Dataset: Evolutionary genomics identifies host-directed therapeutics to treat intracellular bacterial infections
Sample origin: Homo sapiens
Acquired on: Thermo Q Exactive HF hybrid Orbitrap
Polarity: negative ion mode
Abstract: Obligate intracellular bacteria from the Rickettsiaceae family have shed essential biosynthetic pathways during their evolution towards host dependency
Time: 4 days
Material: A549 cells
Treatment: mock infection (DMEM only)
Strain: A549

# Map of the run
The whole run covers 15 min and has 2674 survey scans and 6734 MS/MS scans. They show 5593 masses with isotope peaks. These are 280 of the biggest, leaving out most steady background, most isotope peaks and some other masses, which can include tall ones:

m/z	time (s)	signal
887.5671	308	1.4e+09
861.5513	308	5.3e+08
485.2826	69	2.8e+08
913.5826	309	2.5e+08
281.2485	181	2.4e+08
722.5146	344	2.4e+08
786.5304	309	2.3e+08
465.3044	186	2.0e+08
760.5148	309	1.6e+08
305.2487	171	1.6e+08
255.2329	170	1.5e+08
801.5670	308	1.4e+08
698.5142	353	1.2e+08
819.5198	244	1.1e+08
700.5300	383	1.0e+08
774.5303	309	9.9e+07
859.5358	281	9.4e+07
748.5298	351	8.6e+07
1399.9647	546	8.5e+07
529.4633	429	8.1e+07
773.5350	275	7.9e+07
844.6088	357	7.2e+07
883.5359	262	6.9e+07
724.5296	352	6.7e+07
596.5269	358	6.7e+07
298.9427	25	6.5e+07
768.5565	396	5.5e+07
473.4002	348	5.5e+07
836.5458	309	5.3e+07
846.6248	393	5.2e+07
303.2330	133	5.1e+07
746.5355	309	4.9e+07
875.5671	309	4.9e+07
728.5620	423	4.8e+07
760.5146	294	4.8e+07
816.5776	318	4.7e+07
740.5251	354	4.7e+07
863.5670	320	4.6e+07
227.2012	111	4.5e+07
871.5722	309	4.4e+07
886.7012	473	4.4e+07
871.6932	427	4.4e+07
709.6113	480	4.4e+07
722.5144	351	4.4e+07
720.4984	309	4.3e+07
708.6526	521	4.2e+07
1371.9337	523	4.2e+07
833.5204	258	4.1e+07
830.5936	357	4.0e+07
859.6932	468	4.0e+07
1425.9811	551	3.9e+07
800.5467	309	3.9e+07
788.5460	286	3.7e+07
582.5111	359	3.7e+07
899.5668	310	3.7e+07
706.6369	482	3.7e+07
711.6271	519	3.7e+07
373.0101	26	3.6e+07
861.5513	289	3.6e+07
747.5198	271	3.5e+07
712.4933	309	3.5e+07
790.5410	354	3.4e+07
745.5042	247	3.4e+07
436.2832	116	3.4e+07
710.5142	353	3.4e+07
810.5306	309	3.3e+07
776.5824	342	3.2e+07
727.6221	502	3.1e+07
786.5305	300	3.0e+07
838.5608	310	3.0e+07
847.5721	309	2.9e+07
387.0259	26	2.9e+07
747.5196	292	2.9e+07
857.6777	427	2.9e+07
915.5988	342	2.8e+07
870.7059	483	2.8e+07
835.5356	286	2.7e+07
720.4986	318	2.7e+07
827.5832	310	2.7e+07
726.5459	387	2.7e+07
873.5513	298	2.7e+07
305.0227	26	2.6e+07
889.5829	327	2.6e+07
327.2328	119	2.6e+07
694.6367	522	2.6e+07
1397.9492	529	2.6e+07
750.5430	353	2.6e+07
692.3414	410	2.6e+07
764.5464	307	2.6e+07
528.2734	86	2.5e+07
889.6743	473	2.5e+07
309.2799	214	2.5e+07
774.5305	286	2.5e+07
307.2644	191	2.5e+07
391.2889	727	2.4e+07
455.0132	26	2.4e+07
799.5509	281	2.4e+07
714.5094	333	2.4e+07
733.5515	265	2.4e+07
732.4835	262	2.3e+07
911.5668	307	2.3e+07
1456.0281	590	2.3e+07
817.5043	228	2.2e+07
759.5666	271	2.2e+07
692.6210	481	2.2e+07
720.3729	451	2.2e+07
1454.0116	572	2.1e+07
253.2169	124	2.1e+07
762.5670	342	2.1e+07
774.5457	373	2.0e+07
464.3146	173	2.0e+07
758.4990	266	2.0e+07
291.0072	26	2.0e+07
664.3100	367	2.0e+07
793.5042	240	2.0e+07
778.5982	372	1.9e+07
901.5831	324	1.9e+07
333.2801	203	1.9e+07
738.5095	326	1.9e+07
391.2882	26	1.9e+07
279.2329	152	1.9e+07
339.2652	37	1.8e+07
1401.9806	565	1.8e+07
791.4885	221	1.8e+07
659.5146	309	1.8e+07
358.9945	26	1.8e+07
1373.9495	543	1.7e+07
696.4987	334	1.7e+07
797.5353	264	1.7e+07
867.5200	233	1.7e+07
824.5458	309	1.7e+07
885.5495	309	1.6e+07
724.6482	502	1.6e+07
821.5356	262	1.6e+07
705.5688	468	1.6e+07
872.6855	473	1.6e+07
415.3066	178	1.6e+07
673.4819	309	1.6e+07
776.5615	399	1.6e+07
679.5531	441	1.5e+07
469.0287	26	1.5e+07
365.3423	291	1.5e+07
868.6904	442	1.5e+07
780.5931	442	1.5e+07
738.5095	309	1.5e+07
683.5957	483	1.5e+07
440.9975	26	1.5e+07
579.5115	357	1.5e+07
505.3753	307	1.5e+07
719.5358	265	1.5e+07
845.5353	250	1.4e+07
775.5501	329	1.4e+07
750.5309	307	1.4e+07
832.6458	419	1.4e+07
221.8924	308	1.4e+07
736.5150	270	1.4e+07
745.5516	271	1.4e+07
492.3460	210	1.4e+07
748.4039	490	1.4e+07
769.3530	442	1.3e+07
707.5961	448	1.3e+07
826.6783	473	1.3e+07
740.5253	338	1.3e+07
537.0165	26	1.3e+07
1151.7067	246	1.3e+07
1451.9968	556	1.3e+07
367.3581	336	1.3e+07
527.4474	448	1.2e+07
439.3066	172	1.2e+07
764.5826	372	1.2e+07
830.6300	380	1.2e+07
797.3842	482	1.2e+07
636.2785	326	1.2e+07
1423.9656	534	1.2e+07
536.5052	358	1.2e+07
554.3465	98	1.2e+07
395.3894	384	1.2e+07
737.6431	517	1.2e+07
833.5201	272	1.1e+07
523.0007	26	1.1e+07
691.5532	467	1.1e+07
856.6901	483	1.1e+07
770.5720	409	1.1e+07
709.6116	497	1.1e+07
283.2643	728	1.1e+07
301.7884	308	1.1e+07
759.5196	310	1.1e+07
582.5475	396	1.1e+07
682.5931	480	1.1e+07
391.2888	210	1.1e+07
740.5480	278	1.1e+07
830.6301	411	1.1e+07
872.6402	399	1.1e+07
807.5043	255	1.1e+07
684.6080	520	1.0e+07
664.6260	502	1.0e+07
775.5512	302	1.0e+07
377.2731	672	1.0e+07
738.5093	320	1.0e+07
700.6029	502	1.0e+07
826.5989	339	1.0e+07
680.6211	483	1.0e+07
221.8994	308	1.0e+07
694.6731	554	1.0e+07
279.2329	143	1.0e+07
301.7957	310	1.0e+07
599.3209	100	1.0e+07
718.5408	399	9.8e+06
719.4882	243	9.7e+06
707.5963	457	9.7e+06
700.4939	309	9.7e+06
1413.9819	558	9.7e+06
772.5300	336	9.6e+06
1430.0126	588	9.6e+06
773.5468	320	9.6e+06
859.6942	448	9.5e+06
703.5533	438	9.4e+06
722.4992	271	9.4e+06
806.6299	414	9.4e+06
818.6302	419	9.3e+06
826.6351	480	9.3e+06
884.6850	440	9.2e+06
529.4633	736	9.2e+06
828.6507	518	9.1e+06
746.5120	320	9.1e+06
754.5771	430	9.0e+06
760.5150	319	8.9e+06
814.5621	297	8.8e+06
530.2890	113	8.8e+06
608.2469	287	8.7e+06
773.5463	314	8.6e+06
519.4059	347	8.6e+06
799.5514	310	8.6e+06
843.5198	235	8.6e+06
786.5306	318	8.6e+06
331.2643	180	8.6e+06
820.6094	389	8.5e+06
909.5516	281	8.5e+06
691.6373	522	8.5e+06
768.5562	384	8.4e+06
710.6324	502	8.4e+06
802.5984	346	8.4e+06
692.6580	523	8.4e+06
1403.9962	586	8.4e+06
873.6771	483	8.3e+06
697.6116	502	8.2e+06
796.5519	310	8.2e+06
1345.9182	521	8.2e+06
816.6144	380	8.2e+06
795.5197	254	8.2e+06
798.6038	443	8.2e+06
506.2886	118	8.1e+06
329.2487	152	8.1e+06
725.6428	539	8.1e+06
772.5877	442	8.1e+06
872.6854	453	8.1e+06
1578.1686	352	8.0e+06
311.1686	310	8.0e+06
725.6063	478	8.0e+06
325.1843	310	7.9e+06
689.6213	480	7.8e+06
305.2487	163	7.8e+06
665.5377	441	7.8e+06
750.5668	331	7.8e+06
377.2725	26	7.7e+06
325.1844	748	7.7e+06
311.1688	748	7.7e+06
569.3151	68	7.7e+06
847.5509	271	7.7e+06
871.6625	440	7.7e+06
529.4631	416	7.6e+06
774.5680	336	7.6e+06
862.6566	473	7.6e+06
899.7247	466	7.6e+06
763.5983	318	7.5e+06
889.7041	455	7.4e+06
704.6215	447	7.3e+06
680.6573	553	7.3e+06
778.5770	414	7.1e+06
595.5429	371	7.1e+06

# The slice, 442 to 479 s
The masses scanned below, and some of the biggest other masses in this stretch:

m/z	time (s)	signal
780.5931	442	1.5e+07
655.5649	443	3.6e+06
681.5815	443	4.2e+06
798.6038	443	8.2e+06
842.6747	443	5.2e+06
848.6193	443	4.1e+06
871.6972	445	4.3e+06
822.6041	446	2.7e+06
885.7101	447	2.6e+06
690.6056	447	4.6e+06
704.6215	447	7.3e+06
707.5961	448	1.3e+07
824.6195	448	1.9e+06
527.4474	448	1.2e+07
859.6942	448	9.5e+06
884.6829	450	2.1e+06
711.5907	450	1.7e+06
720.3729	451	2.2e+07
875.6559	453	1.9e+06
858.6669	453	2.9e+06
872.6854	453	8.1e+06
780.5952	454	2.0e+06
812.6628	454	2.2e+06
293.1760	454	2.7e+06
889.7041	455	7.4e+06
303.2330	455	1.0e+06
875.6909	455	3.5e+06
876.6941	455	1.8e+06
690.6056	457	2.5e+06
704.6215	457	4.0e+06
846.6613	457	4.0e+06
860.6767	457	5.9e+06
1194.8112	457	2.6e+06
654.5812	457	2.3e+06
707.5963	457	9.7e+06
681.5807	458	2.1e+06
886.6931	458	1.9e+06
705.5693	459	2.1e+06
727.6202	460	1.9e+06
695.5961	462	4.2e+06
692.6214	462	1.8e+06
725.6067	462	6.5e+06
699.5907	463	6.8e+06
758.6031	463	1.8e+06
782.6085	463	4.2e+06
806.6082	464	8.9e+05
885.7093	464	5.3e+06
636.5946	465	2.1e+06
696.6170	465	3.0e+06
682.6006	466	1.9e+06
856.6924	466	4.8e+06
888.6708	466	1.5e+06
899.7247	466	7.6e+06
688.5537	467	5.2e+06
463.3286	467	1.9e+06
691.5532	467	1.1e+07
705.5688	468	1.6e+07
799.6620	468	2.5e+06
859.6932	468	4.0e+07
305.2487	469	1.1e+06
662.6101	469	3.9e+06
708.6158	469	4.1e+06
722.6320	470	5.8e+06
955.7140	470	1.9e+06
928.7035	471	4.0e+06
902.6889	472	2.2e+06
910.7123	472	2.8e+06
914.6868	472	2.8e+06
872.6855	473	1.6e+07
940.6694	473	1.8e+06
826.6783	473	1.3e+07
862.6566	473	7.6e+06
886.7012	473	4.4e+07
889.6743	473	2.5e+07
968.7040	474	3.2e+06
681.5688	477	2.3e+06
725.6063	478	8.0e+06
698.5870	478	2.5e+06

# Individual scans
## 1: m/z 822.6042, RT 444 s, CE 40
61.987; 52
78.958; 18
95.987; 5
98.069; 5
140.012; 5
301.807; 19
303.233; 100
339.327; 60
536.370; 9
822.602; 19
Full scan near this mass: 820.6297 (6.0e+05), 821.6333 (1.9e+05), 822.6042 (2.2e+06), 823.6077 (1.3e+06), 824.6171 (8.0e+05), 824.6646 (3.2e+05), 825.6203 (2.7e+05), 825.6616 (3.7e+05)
[M-H]- of PE 20:4_22:0, C47H86NO8P (rule-based lipid annotation).
Assigned peaks:
  822.602: C47H85NO8P- (precursor)
  339.327: C22H43O2-
  303.233: C20H31O2-
  140.012: C2H7NO4P-

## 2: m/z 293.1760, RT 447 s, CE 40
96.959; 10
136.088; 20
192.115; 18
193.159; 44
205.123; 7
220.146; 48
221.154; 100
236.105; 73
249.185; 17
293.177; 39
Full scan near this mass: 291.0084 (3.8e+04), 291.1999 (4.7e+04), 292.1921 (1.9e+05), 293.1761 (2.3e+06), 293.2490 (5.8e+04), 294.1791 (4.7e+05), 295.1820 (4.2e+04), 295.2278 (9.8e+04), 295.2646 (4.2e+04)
Formula only (level 4): ion C17H25O4-; adduct uncertain.
Assigned peaks:
  293.177: C17H25O4- (precursor)
  249.185: C16H25O2-
  236.105: C13H16O4-•
  221.154: C14H21O2-
  220.146: C14H20O2-•
  205.123: C13H17O2-
  193.159: C13H21O-
  192.115: C12H16O2-•
  136.088: C9H12O-•

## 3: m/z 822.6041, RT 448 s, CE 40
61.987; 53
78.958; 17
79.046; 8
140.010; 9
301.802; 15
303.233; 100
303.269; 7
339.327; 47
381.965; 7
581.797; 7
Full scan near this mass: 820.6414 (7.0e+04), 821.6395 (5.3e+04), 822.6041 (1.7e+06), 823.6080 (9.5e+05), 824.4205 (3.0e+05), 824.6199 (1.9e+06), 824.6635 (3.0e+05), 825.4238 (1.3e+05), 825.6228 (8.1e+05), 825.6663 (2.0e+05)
[M-H]- of PE 20:4_22:0, C47H86NO8P (rule-based lipid annotation). Double-bond positions are not determined.
Assigned peaks:
  339.327: C22H43O2-
  303.269: C21H35O-
  303.233: C20H31O2-

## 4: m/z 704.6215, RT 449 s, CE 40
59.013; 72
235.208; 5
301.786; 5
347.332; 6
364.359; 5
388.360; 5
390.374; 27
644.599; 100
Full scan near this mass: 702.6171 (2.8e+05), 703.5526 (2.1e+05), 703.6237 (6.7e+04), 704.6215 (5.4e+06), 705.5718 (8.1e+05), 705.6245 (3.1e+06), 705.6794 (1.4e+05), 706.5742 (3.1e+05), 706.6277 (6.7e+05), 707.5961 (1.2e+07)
Ion formula C44H82NO5-; adduct and structure open. Estimated probability 1.00. Class: Sphingolipids.
Assigned peaks:
  644.599: C42H78NO3-
  390.374: C26H48NO-
  347.332: C24H43O-

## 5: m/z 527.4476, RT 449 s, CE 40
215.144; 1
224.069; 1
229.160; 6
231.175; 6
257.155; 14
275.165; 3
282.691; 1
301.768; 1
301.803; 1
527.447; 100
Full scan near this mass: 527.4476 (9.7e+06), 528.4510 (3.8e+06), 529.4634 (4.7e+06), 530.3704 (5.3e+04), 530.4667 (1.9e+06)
Likely formula C35H60O3 ([M-H]-, ion C35H59O3-). Estimated probability 0.98.
Chance of each structure for C35H60O3 [M-H]-:
  CCCCCCCCCCCCCCCCCCOC(=O)C=Cc1cc(C(C)(C)C)c(O)c(C(C)(C)C)c1: 0.23
  CCCCCCCCCCCCCCCCCCOC(=O)C=Cc1cc(C(C)(C)C)cc(C(C)(C)C)c1O: 0.08
  octadecyl 2-(3,5-ditert-butyl-2-hydroxyphenyl)prop-2-enoate, C=C(C(=O)OCCCCCCCCCCCCCCCCCC)c1cc(C(C)(C)C)cc(C(C)(C)C)c1O: 0.03
  other: 0.66
Assigned peaks:
  527.447: C35H59O3- (precursor)
  275.165: C17H23O3-
  257.155: C17H21O2-
  231.175: C16H23O-
  229.160: C16H21O-
  215.144: C15H19O-

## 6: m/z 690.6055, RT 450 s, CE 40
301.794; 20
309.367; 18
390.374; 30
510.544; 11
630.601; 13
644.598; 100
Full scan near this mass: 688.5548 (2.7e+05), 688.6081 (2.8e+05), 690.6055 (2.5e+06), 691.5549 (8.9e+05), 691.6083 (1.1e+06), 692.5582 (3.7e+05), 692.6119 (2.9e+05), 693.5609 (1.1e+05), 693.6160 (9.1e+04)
Elutes with scan 4, and the two masses fit one molecule, C42H79NO3, as [M+CH3COO]- there and [M+HCOO]- here. So this ion is probably C43H80NO5-.
Assigned peaks:
  644.598: C42H78NO3-
  390.374: C26H48NO-

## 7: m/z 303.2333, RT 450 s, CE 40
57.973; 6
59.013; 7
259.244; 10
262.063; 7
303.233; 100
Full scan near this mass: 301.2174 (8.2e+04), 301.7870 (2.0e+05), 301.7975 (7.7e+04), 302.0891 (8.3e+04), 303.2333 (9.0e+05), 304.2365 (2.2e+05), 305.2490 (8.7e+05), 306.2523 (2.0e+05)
Ion formula C20H31O2-; adduct and structure open. May be an in-source fragment. Estimated probability 0.95.
Assigned peaks:
  303.233: C20H31O2- (precursor)
  259.244: C19H31-
  59.013: C2H3O2-

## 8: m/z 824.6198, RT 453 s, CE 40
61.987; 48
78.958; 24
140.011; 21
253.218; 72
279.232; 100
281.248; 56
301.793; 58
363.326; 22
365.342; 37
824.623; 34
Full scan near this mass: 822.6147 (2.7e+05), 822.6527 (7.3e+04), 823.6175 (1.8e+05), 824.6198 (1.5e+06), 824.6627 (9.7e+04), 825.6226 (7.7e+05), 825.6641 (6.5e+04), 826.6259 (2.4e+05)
Fragments are those of a phosphatidylethanolamine. Mass fits PE 42:3, C47H88NO8P, as [M-H]-. Sum composition; the individual chains are not resolved.
Assigned peaks:
  824.623: C47H87NO8P- (precursor)
  365.342: C24H45O2-
  363.326: C24H43O2-
  281.248: C18H33O2-
  279.232: C18H31O2-
  253.218: C16H29O2-
  140.011: C2H7NO4P-
  78.958: O3P-

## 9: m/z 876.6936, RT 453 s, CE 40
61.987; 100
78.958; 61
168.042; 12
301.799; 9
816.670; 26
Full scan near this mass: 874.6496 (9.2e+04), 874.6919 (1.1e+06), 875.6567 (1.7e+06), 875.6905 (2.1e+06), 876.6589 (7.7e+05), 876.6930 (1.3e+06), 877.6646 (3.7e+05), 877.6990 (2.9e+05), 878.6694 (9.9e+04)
Precursor loses C2H4O2 to 816.670. Formula: undetermined. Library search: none.

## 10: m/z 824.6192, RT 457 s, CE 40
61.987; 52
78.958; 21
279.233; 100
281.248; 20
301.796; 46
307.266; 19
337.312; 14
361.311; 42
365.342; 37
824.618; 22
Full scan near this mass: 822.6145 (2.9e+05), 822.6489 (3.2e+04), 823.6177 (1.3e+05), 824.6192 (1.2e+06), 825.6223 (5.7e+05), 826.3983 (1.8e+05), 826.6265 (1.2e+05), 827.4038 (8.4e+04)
Level 3: PE 18:2_24:1 | C47H88NO8P | [M-H]-. Double-bond positions are not determined.
Assigned peaks:
  824.618: C47H87NO8P- (precursor)
  365.342: C24H45O2-
  361.311: C24H41O2-
  281.248: C18H33O2-
  279.233: C18H31O2-
  78.958: O3P-

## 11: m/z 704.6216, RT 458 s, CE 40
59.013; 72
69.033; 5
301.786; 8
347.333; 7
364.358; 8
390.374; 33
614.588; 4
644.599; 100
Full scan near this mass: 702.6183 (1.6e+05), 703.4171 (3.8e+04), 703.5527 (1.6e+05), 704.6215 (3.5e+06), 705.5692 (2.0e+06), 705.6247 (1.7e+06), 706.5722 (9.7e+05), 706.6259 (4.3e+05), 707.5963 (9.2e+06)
Ion formula C44H82NO5-; adduct and structure open. Estimated probability 1.00. Class: Sphingolipids.
Assigned peaks:
  644.599: C42H78NO3-
  614.588: C41H76NO2-
  390.374: C26H48NO-
  364.358: C24H46NO-

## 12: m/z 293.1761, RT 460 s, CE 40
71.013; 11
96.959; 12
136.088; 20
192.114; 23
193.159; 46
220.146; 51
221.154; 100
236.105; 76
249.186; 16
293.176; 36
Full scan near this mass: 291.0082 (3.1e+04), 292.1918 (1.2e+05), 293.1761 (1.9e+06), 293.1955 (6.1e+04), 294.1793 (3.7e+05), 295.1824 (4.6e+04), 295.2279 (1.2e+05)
Level 4: C17H25O4-.
Assigned peaks:
  293.176: C17H25O4- (precursor)
  249.186: C16H25O2-
  236.105: C13H16O4-•
  221.154: C14H21O2-
  220.146: C14H20O2-•
  193.159: C13H21O-

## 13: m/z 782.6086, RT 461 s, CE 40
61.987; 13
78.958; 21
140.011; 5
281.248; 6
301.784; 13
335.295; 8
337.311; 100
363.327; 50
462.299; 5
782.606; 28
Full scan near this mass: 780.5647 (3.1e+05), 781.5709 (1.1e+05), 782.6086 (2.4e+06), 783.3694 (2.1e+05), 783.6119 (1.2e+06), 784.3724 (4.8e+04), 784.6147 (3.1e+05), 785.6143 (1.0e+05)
Ion formula C45H85NO7P-; adduct and structure open. Estimated probability 1.00. Class: Glycerophospholipids.
Assigned peaks:
  782.606: C45H85NO7P- (precursor)
  462.299: C23H45NO6P-
  363.327: C24H43O2-
  337.311: C22H41O2-
  335.295: C22H39O2-
  281.248: C18H33O2-
  140.011: C2H7NO4P-
  78.958: O3P-

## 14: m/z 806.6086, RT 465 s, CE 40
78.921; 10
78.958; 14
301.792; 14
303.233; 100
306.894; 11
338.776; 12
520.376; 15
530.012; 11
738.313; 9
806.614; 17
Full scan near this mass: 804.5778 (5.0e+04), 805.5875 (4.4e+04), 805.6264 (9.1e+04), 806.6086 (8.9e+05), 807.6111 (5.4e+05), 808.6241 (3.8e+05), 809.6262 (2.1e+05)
Tentative composition C47H85NO7P-. A better scan would help confirm this. Estimated probability 0.72.
Assigned peaks:
  806.614: C47H85NO7P- (precursor)
  520.376: C27H55NO6P-
  303.233: C20H31O2-
  78.958: O3P-

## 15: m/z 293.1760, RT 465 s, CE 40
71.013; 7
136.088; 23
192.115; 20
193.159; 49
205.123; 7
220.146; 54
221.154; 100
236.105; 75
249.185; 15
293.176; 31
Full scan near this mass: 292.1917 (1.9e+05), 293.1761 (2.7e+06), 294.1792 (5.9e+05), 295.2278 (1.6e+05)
Precursor ion composition C17H25O4-; no structure assigned.
Assigned peaks:
  293.176: C17H25O4- (precursor)
  249.185: C16H25O2-
  236.105: C13H16O4-•
  221.154: C14H21O2-
  220.146: C14H20O2-•
  205.123: C13H17O2-
  193.159: C13H21O-
  192.115: C12H16O2-•

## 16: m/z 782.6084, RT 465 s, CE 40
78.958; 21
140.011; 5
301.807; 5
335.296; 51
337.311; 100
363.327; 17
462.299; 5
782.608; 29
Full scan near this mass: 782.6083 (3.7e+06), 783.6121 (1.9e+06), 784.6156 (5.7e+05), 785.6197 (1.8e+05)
Likely formula C45H86NO7P ([M-H]-, ion C45H85NO7P-). Estimated probability 0.98.
Assigned peaks:
  782.608: C45H85NO7P- (precursor)
  462.299: C23H45NO6P-
  363.327: C24H43O2-
  337.311: C22H41O2-
  335.296: C22H39O2-

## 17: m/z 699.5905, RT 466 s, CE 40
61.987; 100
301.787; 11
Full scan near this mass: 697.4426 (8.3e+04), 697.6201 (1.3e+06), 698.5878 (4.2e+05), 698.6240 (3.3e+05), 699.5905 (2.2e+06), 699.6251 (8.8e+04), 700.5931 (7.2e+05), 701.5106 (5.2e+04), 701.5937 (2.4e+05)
Likely inorganic or metal-containing ion. Estimated probability 0.65.

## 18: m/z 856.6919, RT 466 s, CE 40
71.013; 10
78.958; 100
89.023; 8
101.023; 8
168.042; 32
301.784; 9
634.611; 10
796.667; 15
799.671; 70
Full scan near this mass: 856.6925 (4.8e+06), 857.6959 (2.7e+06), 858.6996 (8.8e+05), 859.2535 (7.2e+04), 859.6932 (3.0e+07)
Ion formula C49H94NO10-; adduct and structure open. A better scan would help confirm this.

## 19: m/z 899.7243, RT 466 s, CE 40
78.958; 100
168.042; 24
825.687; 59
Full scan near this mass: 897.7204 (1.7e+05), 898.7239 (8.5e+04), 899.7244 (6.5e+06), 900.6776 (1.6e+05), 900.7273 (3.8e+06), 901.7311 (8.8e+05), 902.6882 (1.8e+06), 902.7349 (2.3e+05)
Ion formula C51H100N2O8P-; adduct and structure open.

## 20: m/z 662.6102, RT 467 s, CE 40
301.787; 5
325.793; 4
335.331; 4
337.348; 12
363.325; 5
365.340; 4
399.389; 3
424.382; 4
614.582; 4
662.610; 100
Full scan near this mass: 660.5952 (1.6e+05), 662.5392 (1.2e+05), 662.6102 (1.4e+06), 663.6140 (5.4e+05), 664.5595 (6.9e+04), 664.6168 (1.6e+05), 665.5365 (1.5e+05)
Likely the lipid Cer 42:2;O3 (C42H81NO4, [M-H]-).

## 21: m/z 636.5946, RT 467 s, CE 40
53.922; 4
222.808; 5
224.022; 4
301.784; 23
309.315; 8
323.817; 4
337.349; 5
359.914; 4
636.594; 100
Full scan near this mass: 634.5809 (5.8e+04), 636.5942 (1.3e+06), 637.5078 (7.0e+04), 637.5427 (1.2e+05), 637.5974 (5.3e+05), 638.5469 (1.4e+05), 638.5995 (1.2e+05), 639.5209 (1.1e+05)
Tentative composition C40H78NO4-.

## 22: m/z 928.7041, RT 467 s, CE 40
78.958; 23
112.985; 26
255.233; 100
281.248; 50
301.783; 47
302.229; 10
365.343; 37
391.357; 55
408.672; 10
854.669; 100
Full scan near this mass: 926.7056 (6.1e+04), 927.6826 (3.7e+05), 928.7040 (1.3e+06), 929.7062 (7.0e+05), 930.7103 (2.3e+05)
Tentatively the lipid PC 42:2 (C50H96NO8P, [M+CH3COO]-). Estimated probability 0.63.
Assigned peaks:
  391.357: C26H47O2-
  365.343: C24H45O2-
  281.248: C18H33O2-
  255.233: C16H31O2-

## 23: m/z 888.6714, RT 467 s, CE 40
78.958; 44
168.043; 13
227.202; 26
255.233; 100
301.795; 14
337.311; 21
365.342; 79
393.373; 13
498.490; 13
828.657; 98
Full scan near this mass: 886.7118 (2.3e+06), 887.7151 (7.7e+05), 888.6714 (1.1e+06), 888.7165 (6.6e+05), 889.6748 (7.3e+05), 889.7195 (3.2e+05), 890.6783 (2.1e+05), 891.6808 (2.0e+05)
Ion formula C49H95NO10P-; adduct and structure open. Estimated probability 0.99. Class: Glycerophospholipids.
Assigned peaks:
  498.490: C31H64NO3-
  393.373: C26H49O2-
  365.342: C24H45O2-
  337.311: C22H41O2-
  255.233: C16H31O2-
  227.202: C14H27O2-
  168.043: C4H11NO4P-

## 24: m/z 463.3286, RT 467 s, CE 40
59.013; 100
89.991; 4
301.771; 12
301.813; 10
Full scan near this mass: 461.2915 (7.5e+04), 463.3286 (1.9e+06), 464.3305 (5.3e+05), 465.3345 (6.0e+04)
Tentative composition C24H47O8-. A better scan would help confirm this.

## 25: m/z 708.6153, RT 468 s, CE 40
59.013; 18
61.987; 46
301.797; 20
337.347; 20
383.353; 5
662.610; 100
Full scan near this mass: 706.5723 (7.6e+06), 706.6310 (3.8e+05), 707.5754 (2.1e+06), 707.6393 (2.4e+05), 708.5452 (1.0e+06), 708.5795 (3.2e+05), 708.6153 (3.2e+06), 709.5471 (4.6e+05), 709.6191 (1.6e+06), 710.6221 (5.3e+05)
Comes out with scan 20, and the two masses fit one molecule, C42H81NO4, as [M-H]- there and [M+HCOO]- here. So this ion is probably C43H82NO6-.
Assigned peaks:
  662.610: C42H80NO4-
  383.353: C24H47O3-
  337.347: C23H45O-

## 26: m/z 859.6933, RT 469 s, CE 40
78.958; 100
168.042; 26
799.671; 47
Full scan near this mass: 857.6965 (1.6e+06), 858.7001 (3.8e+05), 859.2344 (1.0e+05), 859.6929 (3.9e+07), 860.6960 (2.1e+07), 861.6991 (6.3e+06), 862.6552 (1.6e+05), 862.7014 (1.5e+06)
sphingomyelin; SM 42:1;O2; C47H95N2O6P; [M+HCOO]-. Sum composition; the individual chains are not resolved.
Assigned peaks:
  799.671: C46H92N2O6P-
  168.042: C4H11NO4P-

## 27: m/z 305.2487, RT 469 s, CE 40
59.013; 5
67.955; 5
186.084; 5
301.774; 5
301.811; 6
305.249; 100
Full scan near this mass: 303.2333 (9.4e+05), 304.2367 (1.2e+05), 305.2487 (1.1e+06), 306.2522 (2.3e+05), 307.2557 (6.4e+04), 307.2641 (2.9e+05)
Tentative composition C20H33O2-. A better scan would help confirm this.

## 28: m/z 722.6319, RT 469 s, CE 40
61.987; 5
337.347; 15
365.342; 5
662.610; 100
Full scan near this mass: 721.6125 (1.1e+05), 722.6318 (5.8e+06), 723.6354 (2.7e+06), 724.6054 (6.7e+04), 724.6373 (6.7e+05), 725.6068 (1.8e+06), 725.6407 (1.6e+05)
Elutes with scan 20, and the two masses fit one molecule, C42H81NO4, as [M-H]- there and [M+CH3COO]- here. The ion is then C44H84NO6-.
Assigned peaks:
  662.610: C42H80NO4-
  365.342: C24H45O2-
  337.347: C23H45O-

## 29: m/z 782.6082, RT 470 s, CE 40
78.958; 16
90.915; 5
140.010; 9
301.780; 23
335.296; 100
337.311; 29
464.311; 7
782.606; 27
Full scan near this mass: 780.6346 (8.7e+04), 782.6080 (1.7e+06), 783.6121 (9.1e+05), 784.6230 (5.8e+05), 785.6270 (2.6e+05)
Ion formula C45H85NO7P-; adduct and structure open. Estimated probability 0.99.
Assigned peaks:
  782.606: C45H85NO7P- (precursor)
  337.311: C22H41O2-
  335.296: C22H39O2-

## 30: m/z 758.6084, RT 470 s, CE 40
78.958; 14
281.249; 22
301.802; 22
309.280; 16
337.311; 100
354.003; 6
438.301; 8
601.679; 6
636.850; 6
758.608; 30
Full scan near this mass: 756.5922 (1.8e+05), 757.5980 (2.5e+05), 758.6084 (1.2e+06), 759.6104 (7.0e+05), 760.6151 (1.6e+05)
Likely formula C43H86NO7P ([M-H]-, ion C43H85NO7P-). Estimated probability 0.95. Class: Glycerophospholipids.
Assigned peaks:
  758.608: C43H85NO7P- (precursor)
  337.311: C22H41O2-
  309.280: C20H37O2-
  281.249: C18H33O2-

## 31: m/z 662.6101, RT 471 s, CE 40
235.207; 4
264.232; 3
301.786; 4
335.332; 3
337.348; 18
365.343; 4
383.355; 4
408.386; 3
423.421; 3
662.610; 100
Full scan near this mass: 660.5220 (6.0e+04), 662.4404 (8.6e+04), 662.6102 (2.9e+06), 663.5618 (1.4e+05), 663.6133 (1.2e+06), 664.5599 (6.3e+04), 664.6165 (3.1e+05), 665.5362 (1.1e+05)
Tentatively the lipid Cer 42:2;O3 (C42H81NO4, [M-H]-). Estimated probability 0.53.
Assigned peaks:
  662.610: C42H80NO4- (precursor)
  423.421: C28H55O2-
  365.343: C24H45O2-
  337.348: C23H45O-
  335.332: C23H43O-
  264.232: C17H30NO-
  235.207: C16H27O-

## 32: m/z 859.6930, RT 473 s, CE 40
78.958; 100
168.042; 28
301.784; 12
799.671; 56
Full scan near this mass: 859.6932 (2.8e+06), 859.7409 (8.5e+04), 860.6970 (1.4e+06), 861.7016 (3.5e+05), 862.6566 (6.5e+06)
Fragments are those of a sphingomyelin. Mass fits SM 42:1;O2, C47H95N2O6P, as [M+HCOO]-.
Assigned peaks:
  799.671: C46H92N2O6P-
  168.042: C4H11NO4P-

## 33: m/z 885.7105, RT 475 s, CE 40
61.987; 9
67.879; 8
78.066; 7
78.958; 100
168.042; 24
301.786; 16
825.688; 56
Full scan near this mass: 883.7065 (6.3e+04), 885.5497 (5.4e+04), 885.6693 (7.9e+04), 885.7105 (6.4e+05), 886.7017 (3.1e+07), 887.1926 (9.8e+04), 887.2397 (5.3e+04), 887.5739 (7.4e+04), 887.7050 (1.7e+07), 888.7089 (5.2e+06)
sphingomyelin; SM 44:2;O2; C49H97N2O6P; [M+HCOO]-. Only the total of carbons and double bonds is known.
Assigned peaks:
  168.042: C4H11NO4P-

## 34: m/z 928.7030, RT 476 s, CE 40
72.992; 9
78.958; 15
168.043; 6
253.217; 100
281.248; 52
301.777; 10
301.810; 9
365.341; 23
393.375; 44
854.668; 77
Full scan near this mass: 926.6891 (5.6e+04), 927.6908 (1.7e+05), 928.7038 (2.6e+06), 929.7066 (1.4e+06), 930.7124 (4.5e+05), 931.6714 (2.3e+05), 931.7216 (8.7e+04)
Level 3: PC 42:2 | C50H96NO8P | [M+CH3COO]-. Sum composition; the individual chains are not resolved.
Assigned peaks:
  281.248: C18H33O2-
  253.217: C16H29O2-
  168.043: C4H11NO4P-
  72.992: C2HO3-

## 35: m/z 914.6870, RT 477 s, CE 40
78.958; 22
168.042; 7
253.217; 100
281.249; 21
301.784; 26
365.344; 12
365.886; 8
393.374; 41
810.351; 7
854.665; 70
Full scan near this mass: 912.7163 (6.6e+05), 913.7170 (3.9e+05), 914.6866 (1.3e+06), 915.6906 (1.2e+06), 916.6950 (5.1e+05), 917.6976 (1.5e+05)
Comes out with scan 34, and together they fit one molecule, C50H96NO8P, as [M+CH3COO]- there and [M+HCOO]- here. PC 16:1_26:1, C50H96NO8P, [M+HCOO]-; phosphatidylcholine by its class-specific fragments. Chain lengths come from the fragments; sn-positions and double-bond positions are open.
Assigned peaks:
  854.665: C49H93NO8P-
  393.374: C26H49O2-
  281.249: C18H33O2-
  253.217: C16H29O2-
  78.958: O3P-

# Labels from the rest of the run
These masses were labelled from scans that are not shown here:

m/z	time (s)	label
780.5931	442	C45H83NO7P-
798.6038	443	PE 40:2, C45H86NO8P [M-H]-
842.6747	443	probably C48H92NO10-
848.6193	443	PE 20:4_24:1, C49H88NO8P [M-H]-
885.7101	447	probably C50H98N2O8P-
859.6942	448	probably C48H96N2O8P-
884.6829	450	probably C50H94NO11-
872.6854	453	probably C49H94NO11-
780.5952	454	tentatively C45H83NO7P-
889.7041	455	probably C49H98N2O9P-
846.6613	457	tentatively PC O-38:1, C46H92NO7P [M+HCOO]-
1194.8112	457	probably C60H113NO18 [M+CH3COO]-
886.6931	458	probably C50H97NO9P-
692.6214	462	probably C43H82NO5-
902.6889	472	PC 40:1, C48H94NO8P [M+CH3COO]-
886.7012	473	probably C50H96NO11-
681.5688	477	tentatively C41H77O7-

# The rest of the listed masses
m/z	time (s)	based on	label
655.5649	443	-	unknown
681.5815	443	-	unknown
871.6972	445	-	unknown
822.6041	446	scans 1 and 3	PE 20:4_22:0, C47H86NO8P [M-H]-
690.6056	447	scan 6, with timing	probably [M+HCOO]- of the molecule that gives 704.6215 (C42H79NO3)
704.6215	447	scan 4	C44H82NO5-, which with 690.6056 and 707.5961 fits [M+CH3COO]- of C42H79NO3
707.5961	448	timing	probably [M+NO3]- of the molecule that gives 704.6215 (C42H79NO3)
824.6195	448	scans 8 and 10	PE 42:3, C47H88NO8P [M-H]-
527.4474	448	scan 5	probably C35H60O3 [M-H]-
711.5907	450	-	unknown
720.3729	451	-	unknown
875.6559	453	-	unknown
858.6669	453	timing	probably [M+HCOO]- of the molecule that gives 872.6854 (C47H91NO9)
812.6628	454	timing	probably [M-H]- of the molecule that gives 872.6854 (C47H91NO9)
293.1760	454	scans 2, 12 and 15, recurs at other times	C17H25O4- (perhaps background, or a peak's tail)
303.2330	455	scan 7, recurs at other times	C20H31O2- (perhaps background, or a peak's tail)
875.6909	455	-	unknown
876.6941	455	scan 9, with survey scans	probably an isotope peak of 875.6909
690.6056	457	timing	probably [M+HCOO]- of the molecule that gives 704.6215 (C42H79NO3)
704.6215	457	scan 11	C44H82NO5-, which with 690.6056 and 707.5963 fits [M+CH3COO]- of C42H79NO3
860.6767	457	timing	probably [M+CH3COO]- of the molecule that gives 846.6613 (tentatively PC O-38:1)
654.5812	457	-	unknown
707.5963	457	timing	probably [M+NO3]- of the molecule that gives 704.6215 (C42H79NO3)
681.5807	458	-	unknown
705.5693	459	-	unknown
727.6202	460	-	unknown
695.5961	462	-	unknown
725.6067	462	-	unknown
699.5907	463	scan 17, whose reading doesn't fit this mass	unknown
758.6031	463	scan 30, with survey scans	probably an isotope peak of 756.5928, and not the ion that its scan alone suggests
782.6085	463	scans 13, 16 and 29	probably C45H86NO7P [M-H]-
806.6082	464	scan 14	tentatively C47H85NO7P-
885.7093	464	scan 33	SM 44:2;O2, C49H97N2O6P [M+HCOO]-
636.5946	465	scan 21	tentatively C40H78NO4-, which with 682.6006 and 696.6170 fits [M-H]- of C40H79NO4
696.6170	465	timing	probably [M+CH3COO]- of the molecule that gives 636.5946 (tentatively C40H79NO4)
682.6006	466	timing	probably [M+HCOO]- of the molecule that gives 636.5946 (tentatively C40H79NO4)
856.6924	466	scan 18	probably C49H94NO10-
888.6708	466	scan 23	C49H95NO10P-
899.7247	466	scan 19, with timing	probably [M+CH3COO]- of the molecule that gives 885.7093 (SM 44:2;O2)
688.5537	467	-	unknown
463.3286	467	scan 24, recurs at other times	tentatively C24H47O8- (perhaps background, or a peak's tail)
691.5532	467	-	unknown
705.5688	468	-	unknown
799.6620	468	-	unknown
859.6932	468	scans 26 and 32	SM 42:1;O2, C47H95N2O6P [M+HCOO]-
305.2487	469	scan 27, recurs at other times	tentatively C20H33O2- (perhaps background, or a peak's tail)
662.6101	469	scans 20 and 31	likely Cer 42:2;O3, C42H81NO4 [M-H]-
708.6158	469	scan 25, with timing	probably [M+HCOO]- of the molecule that gives 662.6101 (likely Cer 42:2;O3)
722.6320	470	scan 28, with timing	probably [M+CH3COO]- of the molecule that gives 662.6101 (likely Cer 42:2;O3)
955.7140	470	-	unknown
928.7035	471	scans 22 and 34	PC 42:2, C50H96NO8P [M+CH3COO]-
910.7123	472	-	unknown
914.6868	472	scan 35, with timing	probably [M+HCOO]- of the molecule that gives 928.7035 (PC 42:2)
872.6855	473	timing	probably [M+HCOO]- of the molecule that gives 886.7012 (C48H93NO9)
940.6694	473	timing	probably [M+CF3COO]- of the molecule that gives 886.7012 (C48H93NO9)
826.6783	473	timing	probably [M-H]- of the molecule that gives 886.7012 (C48H93NO9)
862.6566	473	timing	probably [M+Cl]- of the molecule that gives 886.7012 (C48H93NO9)
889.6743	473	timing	probably [M+NO3]- of the molecule that gives 886.7012 (C48H93NO9)
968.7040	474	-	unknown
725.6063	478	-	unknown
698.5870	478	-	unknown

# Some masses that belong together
- At 447 s, 3 masses probably come from one molecule, C42H79NO3: 704.6215 [M+CH3COO]-, 690.6056 [M+HCOO]- and 707.5961 [M+NO3]-.
- At 453 s, 3 masses probably come from one molecule, C47H91NO9: 872.6854 [M+CH3COO]-, 812.6628 [M-H]- and 858.6669 [M+HCOO]-.
- At 457 s, 2 masses probably come from one molecule, tentatively PC O-38:1 (C46H92NO7P): 846.6613 [M+HCOO]- and 860.6767 [M+CH3COO]-.
- At 457 s, 3 masses probably come from one molecule, C42H79NO3: 704.6215 [M+CH3COO]-, 690.6056 [M+HCOO]- and 707.5963 [M+NO3]-.
- At 464 s, 2 masses probably come from one molecule, SM 44:2;O2 (C49H97N2O6P): 885.7093 [M+HCOO]- and 899.7247 [M+CH3COO]-.
- At 465 s, 3 masses probably come from one molecule, C40H79NO4: 636.5946 [M-H]-, 682.6006 [M+HCOO]- and 696.6170 [M+CH3COO]-.
- At 469 s, 3 masses probably come from one molecule, likely Cer 42:2;O3 (C42H81NO4): 662.6101 [M-H]-, 708.6158 [M+HCOO]- and 722.6320 [M+CH3COO]-.
- At 471 s, 2 masses probably come from one molecule, PC 42:2 (C50H96NO8P): 928.7035 [M+CH3COO]- and 914.6868 [M+HCOO]-.
- At 473 s, 6 masses probably come from one molecule, C48H93NO9: 886.7012 [M+CH3COO]-, 826.6783 [M-H]-, 872.6855 [M+HCOO]-, 862.6566 [M+Cl]-, 889.6743 [M+NO3]- and 940.6694 [M+CF3COO]-.